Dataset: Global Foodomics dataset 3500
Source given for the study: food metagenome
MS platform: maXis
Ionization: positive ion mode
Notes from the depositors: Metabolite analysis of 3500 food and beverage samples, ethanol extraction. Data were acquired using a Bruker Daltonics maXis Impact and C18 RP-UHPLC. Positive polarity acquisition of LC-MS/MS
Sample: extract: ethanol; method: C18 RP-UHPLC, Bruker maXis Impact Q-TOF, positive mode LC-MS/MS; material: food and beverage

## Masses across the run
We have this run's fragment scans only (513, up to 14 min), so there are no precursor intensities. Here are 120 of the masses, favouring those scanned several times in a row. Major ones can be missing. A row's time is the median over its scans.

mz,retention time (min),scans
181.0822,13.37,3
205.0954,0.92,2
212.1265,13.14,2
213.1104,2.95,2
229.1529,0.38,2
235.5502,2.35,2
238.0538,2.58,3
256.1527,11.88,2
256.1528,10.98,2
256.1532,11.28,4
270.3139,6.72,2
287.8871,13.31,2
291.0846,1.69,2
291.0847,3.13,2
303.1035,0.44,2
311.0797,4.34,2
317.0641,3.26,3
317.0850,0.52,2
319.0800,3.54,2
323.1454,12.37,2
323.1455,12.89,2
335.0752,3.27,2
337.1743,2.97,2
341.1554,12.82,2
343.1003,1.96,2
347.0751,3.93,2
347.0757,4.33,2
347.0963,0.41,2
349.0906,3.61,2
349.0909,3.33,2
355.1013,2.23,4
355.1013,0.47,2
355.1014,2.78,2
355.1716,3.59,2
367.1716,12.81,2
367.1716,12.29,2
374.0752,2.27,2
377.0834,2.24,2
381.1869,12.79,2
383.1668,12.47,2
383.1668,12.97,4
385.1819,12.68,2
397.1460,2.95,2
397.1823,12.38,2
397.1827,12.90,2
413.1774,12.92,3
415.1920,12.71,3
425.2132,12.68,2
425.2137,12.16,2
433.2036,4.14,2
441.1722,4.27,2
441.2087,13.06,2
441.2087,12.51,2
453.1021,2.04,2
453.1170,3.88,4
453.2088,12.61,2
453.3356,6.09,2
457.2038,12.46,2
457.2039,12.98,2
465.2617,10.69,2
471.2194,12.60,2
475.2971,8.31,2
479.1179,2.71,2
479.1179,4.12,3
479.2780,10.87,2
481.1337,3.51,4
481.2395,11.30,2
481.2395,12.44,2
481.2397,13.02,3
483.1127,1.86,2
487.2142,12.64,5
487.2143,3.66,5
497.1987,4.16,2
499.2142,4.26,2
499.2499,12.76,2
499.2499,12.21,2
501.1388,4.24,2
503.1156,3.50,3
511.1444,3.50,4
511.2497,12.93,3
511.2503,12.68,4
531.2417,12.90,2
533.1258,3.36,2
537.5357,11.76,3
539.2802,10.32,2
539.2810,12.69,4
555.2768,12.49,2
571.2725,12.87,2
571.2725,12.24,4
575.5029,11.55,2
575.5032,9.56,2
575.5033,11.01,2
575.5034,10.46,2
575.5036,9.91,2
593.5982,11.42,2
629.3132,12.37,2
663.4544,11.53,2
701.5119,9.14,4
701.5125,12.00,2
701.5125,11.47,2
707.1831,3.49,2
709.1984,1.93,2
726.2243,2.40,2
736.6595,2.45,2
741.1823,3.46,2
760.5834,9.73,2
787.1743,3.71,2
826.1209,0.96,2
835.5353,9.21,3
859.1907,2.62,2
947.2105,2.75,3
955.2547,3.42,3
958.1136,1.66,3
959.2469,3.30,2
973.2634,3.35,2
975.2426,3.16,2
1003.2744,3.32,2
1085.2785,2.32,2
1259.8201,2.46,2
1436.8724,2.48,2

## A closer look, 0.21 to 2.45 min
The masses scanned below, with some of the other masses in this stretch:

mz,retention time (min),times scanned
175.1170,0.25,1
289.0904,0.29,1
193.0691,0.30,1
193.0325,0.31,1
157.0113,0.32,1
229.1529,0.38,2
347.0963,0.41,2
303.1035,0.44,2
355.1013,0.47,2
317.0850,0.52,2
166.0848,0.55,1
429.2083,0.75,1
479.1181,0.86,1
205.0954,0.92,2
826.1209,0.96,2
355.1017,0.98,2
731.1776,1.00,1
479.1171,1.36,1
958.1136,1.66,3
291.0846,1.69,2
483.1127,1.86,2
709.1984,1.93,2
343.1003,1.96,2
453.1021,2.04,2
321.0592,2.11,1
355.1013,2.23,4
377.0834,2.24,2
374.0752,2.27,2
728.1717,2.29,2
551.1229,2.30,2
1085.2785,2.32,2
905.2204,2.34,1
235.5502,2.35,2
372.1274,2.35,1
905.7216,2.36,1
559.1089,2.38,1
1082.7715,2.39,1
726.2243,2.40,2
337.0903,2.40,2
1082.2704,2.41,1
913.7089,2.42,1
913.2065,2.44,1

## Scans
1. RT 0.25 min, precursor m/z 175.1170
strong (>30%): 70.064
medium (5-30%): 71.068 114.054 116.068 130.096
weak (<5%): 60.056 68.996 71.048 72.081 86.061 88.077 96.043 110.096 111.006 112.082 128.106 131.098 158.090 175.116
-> Ion formula C6H15N4O2+; adduct and structure open. (p = 1.00). Class: Carboxylic acids and derivatives.
Peak assignments:
- 175.116 C6H15N4O2+ precursor
- 130.096 C5H12N3O+ (loss of CH3NO)
- 114.054 C5H8NO2+ (loss of CH7N3)
- 96.043 C5H6NO+
- 70.064 C4H8N+ (loss of C2H7N3O2)
- 68.996 C3HO2+

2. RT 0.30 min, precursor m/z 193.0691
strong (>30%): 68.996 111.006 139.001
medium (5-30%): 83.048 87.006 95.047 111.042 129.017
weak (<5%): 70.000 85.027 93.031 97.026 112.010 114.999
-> Likely formula C7H12O6 ([M+H]+, ion C7H13O6+). (p = 0.89).
Peak assignments:
- 129.017 C5H5O4+
- 111.042 C6H7O2+
- 111.006 C5H3O3+
- 95.047 C6H7O+
- 87.006 C3H3O3+ (loss of C4H10O3)
- 83.048 C5H7O+ (loss of C2H6O5)
- 68.996 C3HO2+
Ranked candidates for C7H12O6 [M+H]+:
- Quinic acid, O=C(O)C1(O)CC(O)C(O)C(O)C1: 0.16
- 3-hydroxy-3-(2-hydroxyethyl)pentanedioic acid, O=C(O)CC(O)(CCO)CC(=O)O: 0.03
- something else: 0.81

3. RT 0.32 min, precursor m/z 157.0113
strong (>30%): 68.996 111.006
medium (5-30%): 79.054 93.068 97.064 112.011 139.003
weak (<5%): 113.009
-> Likely formula C6H4O5 ([M+H]+, ion C6H5O5+). (p = 0.96).
Peak assignments:
- 111.006 C5H3O3+ (loss of CH2O2)
- 68.996 C3HO2+ (loss of C3H4O3)
Ranked candidates for C6H4O5 [M+H]+:
- 4-hydroxy-6-oxopyran-2-carboxylic acid, O=C(O)c1cc(O)cc(=O)o1: 0.09
- 2-hydroxy-6-oxopyran-4-carboxylic acid, O=C(O)c1cc(O)oc(=O)c1: 0.09
- 4-hydroxy-6-oxopyran-3-carboxylic acid, O=C(O)c1coc(=O)cc1O: 0.06
- something else: 0.76

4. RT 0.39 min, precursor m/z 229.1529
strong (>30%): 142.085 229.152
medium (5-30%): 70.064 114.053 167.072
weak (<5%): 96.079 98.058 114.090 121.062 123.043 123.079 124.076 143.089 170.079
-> [M]+ of C11H21N2O3; best candidate, uncertain: Tmap, CC(C(=O)N1CCCC1C(=O)[O-])[N+](C)(C)C. (p = 0.67).
Peak assignments:
- 229.152 C11H21N2O3+ precursor
- 142.085 C7H12NO2+ (loss of C4H9NO)
- 124.076 C7H10NO+ (loss of C4H11NO2)
- 114.053 C5H8NO2+ (loss of C6H13NO)
- 96.079 C6H10N+ (loss of C5H11NO3)
- 70.064 C4H8N+ (loss of C7H13NO3)
Ranked candidates:
- Tmap, CC(C(=O)N1CCCC1C(=O)[O-])[N+](C)(C)C as [M]+: 0.67
- C[N+](C)(C)CCC(=O)N1CCCC1C(=O)O as [M]+ (in silico): 0.03
- something else: 0.30

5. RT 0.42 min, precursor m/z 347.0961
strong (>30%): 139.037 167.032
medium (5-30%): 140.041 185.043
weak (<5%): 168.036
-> Likely formula C14H18O10 ([M+H]+, ion C14H19O10+). (p = 0.98).
Peak assignments:
- 185.043 C8H9O5+ (loss of C6H10O5)
- 167.032 C8H7O4+ (loss of C6H12O6)
- 139.037 C7H7O3+

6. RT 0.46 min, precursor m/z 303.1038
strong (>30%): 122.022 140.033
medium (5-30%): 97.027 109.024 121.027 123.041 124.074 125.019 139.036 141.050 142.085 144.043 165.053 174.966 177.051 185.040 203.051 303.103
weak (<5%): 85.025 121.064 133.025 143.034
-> Ion formula C11H20NaO8+; adduct and structure open. A better scan would help confirm this.

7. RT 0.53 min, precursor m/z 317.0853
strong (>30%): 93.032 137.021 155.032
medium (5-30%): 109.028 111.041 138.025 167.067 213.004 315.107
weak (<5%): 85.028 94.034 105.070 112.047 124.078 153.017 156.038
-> Ion formula probably C11H18NaO9+. Another ion of the same compound would help confirm this. (p = 0.58).
Peak assignments:
- 167.067 C7H12NaO3+ (loss of C4H6O6)
- 155.032 C7H7O4+
- 111.041 C4H8NaO2+
- 109.028 C6H5O2+
- 93.032 C6H5O+
- 85.028 C4H5O2+

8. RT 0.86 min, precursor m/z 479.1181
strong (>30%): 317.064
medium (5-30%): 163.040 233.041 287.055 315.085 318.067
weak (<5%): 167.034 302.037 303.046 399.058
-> Ion formula C22H23O12+; adduct and structure open. (p = 1.00). Class: Flavonoids.
Peak assignments:
- 317.064 C16H13O7+ (loss of C6H10O5)
- 315.085 C17H15O6+ (loss of C5H8O6)
- 287.055 C15H11O6+ (loss of C7H12O6)
- 233.041 C12H9O5+

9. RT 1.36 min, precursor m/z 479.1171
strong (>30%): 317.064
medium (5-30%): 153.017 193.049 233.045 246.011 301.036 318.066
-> Ion formula C22H23O12+; adduct and structure open. (p = 0.99). Class: Flavonoids.
Peak assignments:
- 317.064 C16H13O7+ (loss of C6H10O5)
- 301.036 C8H13O12+ (loss of C14H10)
- 153.017 C7H5O4+

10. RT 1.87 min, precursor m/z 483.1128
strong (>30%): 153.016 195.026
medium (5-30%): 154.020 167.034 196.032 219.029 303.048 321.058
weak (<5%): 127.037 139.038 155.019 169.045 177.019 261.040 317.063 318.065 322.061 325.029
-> Tentatively O=C1c2c(O)cc(O)cc2OC(c2cc(O)c(O)c(OC3OC(CO)C(O)C(O)C3O)c2)C1O or a related isomer (C21H22O13, [M+H]+). (p = 0.50). Class: Flavonoids.
Peak assignments:
- 321.058 C15H13O8+ (loss of C6H10O5)
- 303.048 C15H11O7+ (loss of C6H12O6)
- 195.026 C9H7O5+
- 153.016 C7H5O4+
- 139.038 C7H7O3+

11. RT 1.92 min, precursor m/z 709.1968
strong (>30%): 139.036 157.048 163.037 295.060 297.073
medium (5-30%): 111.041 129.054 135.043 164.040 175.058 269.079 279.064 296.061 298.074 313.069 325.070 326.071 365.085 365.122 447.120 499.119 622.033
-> Ion formula probably C32H37O18+. A better scan would help confirm this. (p = 0.76).
Peak assignments:
- 499.119 C25H23O11+
- 365.085 C17H17O9+
- 325.070 C18H13O6+
- 313.069 C17H13O6+
- 297.073 C17H13O5+
- 279.064 C17H11O4+
- 269.079 C16H13O4+
- 175.058 C7H11O5+
- 163.037 C9H7O3+
- 157.048 C7H9O4+
- 139.036 C7H7O3+
- 135.043 C8H7O2+
- 129.054 C6H9O3+

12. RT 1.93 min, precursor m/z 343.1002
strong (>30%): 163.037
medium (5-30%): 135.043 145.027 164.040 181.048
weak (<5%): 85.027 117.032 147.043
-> Tentatively Caffeic acid hexoside, O=C(C=Cc1ccc(O)c(O)c1)OC1OC(CO)C(O)C(O)C1O or a related isomer (C15H18O9, [M+H]+). (p = 0.60). Class: Cinnamic acids and derivatives.
Peak assignments:
- 181.048 C9H9O4+ (loss of C6H10O5)
- 163.037 C9H7O3+ (loss of C6H12O6)
- 145.027 C9H5O2+ (loss of C6H14O7)
- 135.043 C8H7O2+

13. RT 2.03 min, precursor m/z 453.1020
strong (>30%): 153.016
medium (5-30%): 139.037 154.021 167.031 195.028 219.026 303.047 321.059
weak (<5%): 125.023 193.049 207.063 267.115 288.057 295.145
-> Likely formula C20H20O12 ([M+H]+, ion C20H21O12+). (p = 0.98).
Peak assignments:
- 321.059 C15H13O8+ (loss of C5H8O4)
- 303.047 C15H11O7+ (loss of C5H10O5)
- 219.026 C11H7O5+
- 195.028 C9H7O5+
- 167.031 C8H7O4+
- 153.016 C7H5O4+
- 139.037 C7H7O3+
Ranked candidates for C20H20O12 [M+H]+:
- O=C1c2c(O)cc(O)cc2OC(c2cc(O)c(O)c(O)c2)C1OC1OC(CO)C(O)C1O (in silico): 0.10
- O=C1c2c(O)cc(O)cc2OC(c2cc(O)c(O)c(O)c2)C1OC1OCC(O)C(O)C1O: 0.09
- O=C1c2c(O)cc(OC3OCC(O)C(O)C3O)cc2OC(c2cc(O)c(O)c(O)c2)C1O (in silico): 0.07
- something else: 0.74

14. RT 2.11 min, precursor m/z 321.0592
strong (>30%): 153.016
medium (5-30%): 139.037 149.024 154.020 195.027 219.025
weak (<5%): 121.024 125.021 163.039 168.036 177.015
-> Tentatively Dihydromyricetin, O=C1c2c(O)cc(O)cc2OC(c2cc(O)c(O)c(O)c2)C1O or a related isomer (C15H12O8, [M+H]+). (p = 0.57).
Peak assignments:
- 219.025 C11H7O5+ (loss of C4H6O3)
- 195.027 C9H7O5+ (loss of C6H6O3)
- 153.016 C7H5O4+ (loss of C8H8O4)
- 139.037 C7H7O3+ (loss of C8H6O5)

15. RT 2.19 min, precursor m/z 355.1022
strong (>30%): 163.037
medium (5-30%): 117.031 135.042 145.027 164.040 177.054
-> Level 2: Chlorogenic Acid | C16H18O9 | [M+H]+ | C1(O)CC(O)(C(=O)O)CC(OC(=O)C=Cc2ccc(O)c(O)c2)C1O Could also be Cryptochlorogenic acid (O=C(C=Cc1ccc(O)c(O)c1)OC1C(O)CC(O)(C(=O)O)CC1O). Belongs to Organic oxygen compounds / Organooxygen compounds.
Peak assignments:
- 163.037 C9H7O3+ (loss of C7H12O6)
- 145.027 C9H5O2+
- 135.042 C8H7O2+
- 117.031 C8H5O+

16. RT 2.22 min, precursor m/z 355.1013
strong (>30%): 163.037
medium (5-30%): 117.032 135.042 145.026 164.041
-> C16H18O9, seen as [M+H]+. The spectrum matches Chlorogenic Acid, O=C(C=Cc1ccc(O)c(O)c1)OC1CC(O)(C(=O)O)CC(O)C1O (MSI level 2). The spectrum does not separate it from Cryptochlorogenic acid (O=C(C=Cc1ccc(O)c(O)c1)OC1C(O)CC(O)(C(=O)O)CC1O). (Organic oxygen compounds / Organooxygen compounds).
Peak assignments:
- 163.037 C9H7O3+ (loss of C7H12O6)
- 145.026 C9H5O2+
- 135.042 C8H7O2+
- 117.032 C8H5O+

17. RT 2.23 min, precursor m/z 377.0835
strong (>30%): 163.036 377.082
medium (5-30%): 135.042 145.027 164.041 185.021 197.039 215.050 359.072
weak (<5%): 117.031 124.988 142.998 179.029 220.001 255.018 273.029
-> Appears at about the same time as scan 15, and the two masses fit one molecule, C16H18O9, as [M+H]+ there and [M+Na]+ here. Tentative: Chlorogenic Acid (C16H18O9, [M+Na]+), c1(C=CC(=O)OC2CC(O)(C(=O)O)CC(O)C2O)ccc(O)c(O)c1, or a close isomer. (Organooxygen compounds).
Peak assignments:
- 377.082 C16H18NaO9+ precursor
- 215.050 C7H12NaO6+ (loss of C9H6O3)
- 197.039 C7H10NaO5+ (loss of C9H8O4)
- 179.029 C7H8NaO4+ (loss of C9H10O5)
- 145.027 C9H5O2+
- 135.042 C8H7O2+

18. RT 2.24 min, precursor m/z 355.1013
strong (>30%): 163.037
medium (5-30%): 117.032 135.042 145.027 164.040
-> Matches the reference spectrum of Chlorogenic Acid. Formula C16H18O9, ion [M+H]+, structure O=C(C=Cc1ccc(O)c(O)c1)OC1CC(O)(C(=O)O)CC(O)C1O. Ambiguous: Cryptochlorogenic acid (O=C(C=Cc1ccc(O)c(O)c1)OC1C(O)CC(O)(C(=O)O)CC1O) fits too. Compound class: Organooxygen compounds.
Peak assignments:
- 163.037 C9H7O3+ (loss of C7H12O6)
- 145.027 C9H5O2+
- 135.042 C8H7O2+
- 117.032 C8H5O+

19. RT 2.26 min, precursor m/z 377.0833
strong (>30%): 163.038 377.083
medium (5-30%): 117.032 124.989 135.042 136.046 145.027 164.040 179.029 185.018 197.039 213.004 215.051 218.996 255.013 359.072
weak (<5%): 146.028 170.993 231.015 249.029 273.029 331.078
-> Appears at about the same time as scan 15, and the two masses fit one molecule, C16H18O9, as [M+H]+ there and [M+Na]+ here. Formula C16H18O9, ion [M+Na]+. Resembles Chlorogenic Acid (C1C(O)C(O)C(OC(=O)C=Cc2ccc(O)c(O)c2)CC1(O)C(=O)O) but not peak for peak; possibly an isomer. Could also be Cryptochlorogenic acid (O=C(C=Cc1ccc(O)c(O)c1)OC1C(O)CC(O)(C(=O)O)CC1O). Compound class: Organic oxygen compounds > Organooxygen compounds.
Peak assignments:
- 377.083 C16H18NaO9+ precursor
- 197.039 C7H10NaO5+ (loss of C9H8O4)
- 185.018 C9H6NaO3+ (loss of C7H12O6)
- 179.029 C7H8NaO4+ (loss of C9H10O5)
- 163.038 C9H7O3+
- 145.027 C9H5O2+
- 135.042 C8H7O2+
- 117.032 C8H5O+

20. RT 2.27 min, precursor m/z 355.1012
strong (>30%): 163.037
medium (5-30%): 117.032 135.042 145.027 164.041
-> Chlorogenic Acid, C16H18O9, [M+H]+, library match (level 2). SMILES O=C(C=Cc1ccc(O)c(O)c1)OC1CC(O)(C(=O)O)CC(O)C1O The spectrum does not separate it from Cryptochlorogenic acid (O=C(C=Cc1ccc(O)c(O)c1)OC1C(O)CC(O)(C(=O)O)CC1O). (Organic oxygen compounds > Organooxygen compounds).
Peak assignments:
- 163.037 C9H7O3+ (loss of C7H12O6)
- 145.027 C9H5O2+
- 135.042 C8H7O2+
- 117.032 C8H5O+

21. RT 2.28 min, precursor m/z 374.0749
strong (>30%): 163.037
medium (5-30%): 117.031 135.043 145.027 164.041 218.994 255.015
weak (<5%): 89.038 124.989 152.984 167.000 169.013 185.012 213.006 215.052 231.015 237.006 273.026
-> Unknown.

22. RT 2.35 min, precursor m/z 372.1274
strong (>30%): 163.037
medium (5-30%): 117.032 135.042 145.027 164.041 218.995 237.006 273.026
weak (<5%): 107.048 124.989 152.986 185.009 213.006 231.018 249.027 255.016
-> Likely formula C16H18O9 ([M+NH4]+, ion C16H22NO9+). (p = 0.97). Class: Cinnamic acids and derivatives.
Peak assignments:
- 163.037 C9H7O3+
- 145.027 C9H5O2+
- 135.042 C8H7O2+
- 117.032 C8H5O+

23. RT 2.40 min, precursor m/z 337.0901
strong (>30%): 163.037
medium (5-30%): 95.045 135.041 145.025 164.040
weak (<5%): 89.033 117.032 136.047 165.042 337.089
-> Likely formula C16H16O8 ([M+H]+, ion C16H17O8+). (p = 0.81). Class: Cinnamic acids and derivatives.
Peak assignments:
- 337.089 C16H17O8+ precursor
- 163.037 C9H7O3+ (loss of C7H10O5)
- 135.041 C8H7O2+
Ranked candidates for C16H16O8 [M+H]+:
- Dactylifric acid, O=C(C=Cc1ccc(O)c(O)c1)OC1C=C(C(=O)O)CC(O)C1O: 0.14
- 3-Caffeoylquinic acid lactone, O=C(C=Cc1ccc(O)c(O)c1)OC1CC2(O)CC(OC2=O)C1O: 0.09
- 4-o-caffeoylshikimic acid, O=C(C=Cc1ccc(O)c(O)c1)OC1C(O)C=C(C(=O)O)CC1O: 0.07
- O=C(C=Cc1ccc(O)c(O)c1)OC12CC(O)C(O)C(C1)OC2=O: 0.05
- something else: 0.65

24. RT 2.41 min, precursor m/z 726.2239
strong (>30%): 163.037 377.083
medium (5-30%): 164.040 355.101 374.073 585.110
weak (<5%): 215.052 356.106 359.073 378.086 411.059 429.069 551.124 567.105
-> Elutes with scan 22, and the two masses fit one molecule, C16H18O9, as [M+NH4]+ there and [2M+NH4]+ here. [2M+NH4]+ of C16H18O9; best candidate, uncertain: Chlorogenic Acid, O=C(C=Cc1ccc(O)c(O)c1)OC1CC(O)(C(=O)O)CC(O)C1O. Another ion of the same compound would help confirm this. (p = 0.59).
Peak assignments:
- 377.083 C18H17O9+
- 355.101 C16H19O9+
- 163.037 C9H7O3+

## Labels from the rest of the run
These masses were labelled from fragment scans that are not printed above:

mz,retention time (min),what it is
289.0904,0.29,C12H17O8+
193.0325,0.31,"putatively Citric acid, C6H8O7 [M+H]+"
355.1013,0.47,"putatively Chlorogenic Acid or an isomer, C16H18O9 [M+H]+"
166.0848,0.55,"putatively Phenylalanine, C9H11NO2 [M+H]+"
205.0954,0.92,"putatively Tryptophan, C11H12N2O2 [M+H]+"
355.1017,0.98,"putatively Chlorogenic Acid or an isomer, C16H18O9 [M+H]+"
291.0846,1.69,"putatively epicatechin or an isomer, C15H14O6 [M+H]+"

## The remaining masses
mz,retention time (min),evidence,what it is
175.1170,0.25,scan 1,C6H15N4O2+
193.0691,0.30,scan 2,probably C7H12O6 [M+H]+
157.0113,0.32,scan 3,probably C6H4O5 [M+H]+
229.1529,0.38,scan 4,"tentatively Tmap, C11H21N2O3 [M]+"
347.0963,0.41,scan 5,probably C14H18O10 [M+H]+
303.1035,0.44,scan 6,probably C11H20NaO8+
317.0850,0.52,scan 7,tentatively C11H18NaO9+
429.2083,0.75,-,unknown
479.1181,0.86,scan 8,C22H23O12+
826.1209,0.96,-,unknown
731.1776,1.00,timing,probably [2M+Na]+ of the molecule that gives 355.1017 (putatively Chlorogenic Acid or an isomer)
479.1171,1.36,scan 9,C22H23O12+
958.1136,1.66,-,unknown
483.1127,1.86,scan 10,"tentatively O=C1c2c(O)cc(O)cc2OC(c2cc(O)c(O)c(OC3OC(CO)C(O)C(O)C3O)c2)C1O or an isomer, C21H22O13 [M+H]+"
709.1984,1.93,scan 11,tentatively C32H37O18+
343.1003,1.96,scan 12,"tentatively Caffeic acid hexoside or an isomer, C15H18O9 [M+H]+"
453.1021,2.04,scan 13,probably C20H20O12 [M+H]+
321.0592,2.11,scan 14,"tentatively Dihydromyricetin or an isomer, C15H12O8 [M+H]+"
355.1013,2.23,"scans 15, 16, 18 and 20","putatively Chlorogenic Acid or an isomer, C16H18O9 [M+H]+"
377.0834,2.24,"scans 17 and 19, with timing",probably [M+Na]+ of the molecule that gives 355.1013 (putatively Chlorogenic Acid or an isomer)
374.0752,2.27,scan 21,unknown
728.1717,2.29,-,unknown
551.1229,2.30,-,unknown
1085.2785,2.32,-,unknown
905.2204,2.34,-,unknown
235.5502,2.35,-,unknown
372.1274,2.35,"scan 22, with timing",probably [M+NH4]+ of the molecule that gives 726.2243 (tentatively Chlorogenic Acid)
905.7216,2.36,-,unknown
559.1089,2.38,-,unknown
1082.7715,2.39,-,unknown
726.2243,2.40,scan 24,"tentatively Chlorogenic Acid, C16H18O9 [2M+NH4]+"
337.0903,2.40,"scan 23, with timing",probably [M+H-H2O]+ of the molecule that gives 726.2243 (tentatively Chlorogenic Acid)
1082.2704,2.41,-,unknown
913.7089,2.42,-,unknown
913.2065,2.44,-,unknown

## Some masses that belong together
- At 0.98 min, 2 masses probably come from one molecule, putatively Chlorogenic Acid or an isomer (C16H18O9): 355.1017 [M+H]+ and 731.1776 [2M+Na]+.
- At 2.23 min, 2 masses probably come from one molecule, putatively Chlorogenic Acid or an isomer (C16H18O9): 355.1013 [M+H]+ and 377.0834 [M+Na]+.
- At 2.40 min, 3 masses probably come from one molecule, tentatively Chlorogenic Acid (C16H18O9): 726.2243 [2M+NH4]+, 372.1274 [M+NH4]+ and 337.0903 [M+H-H2O]+.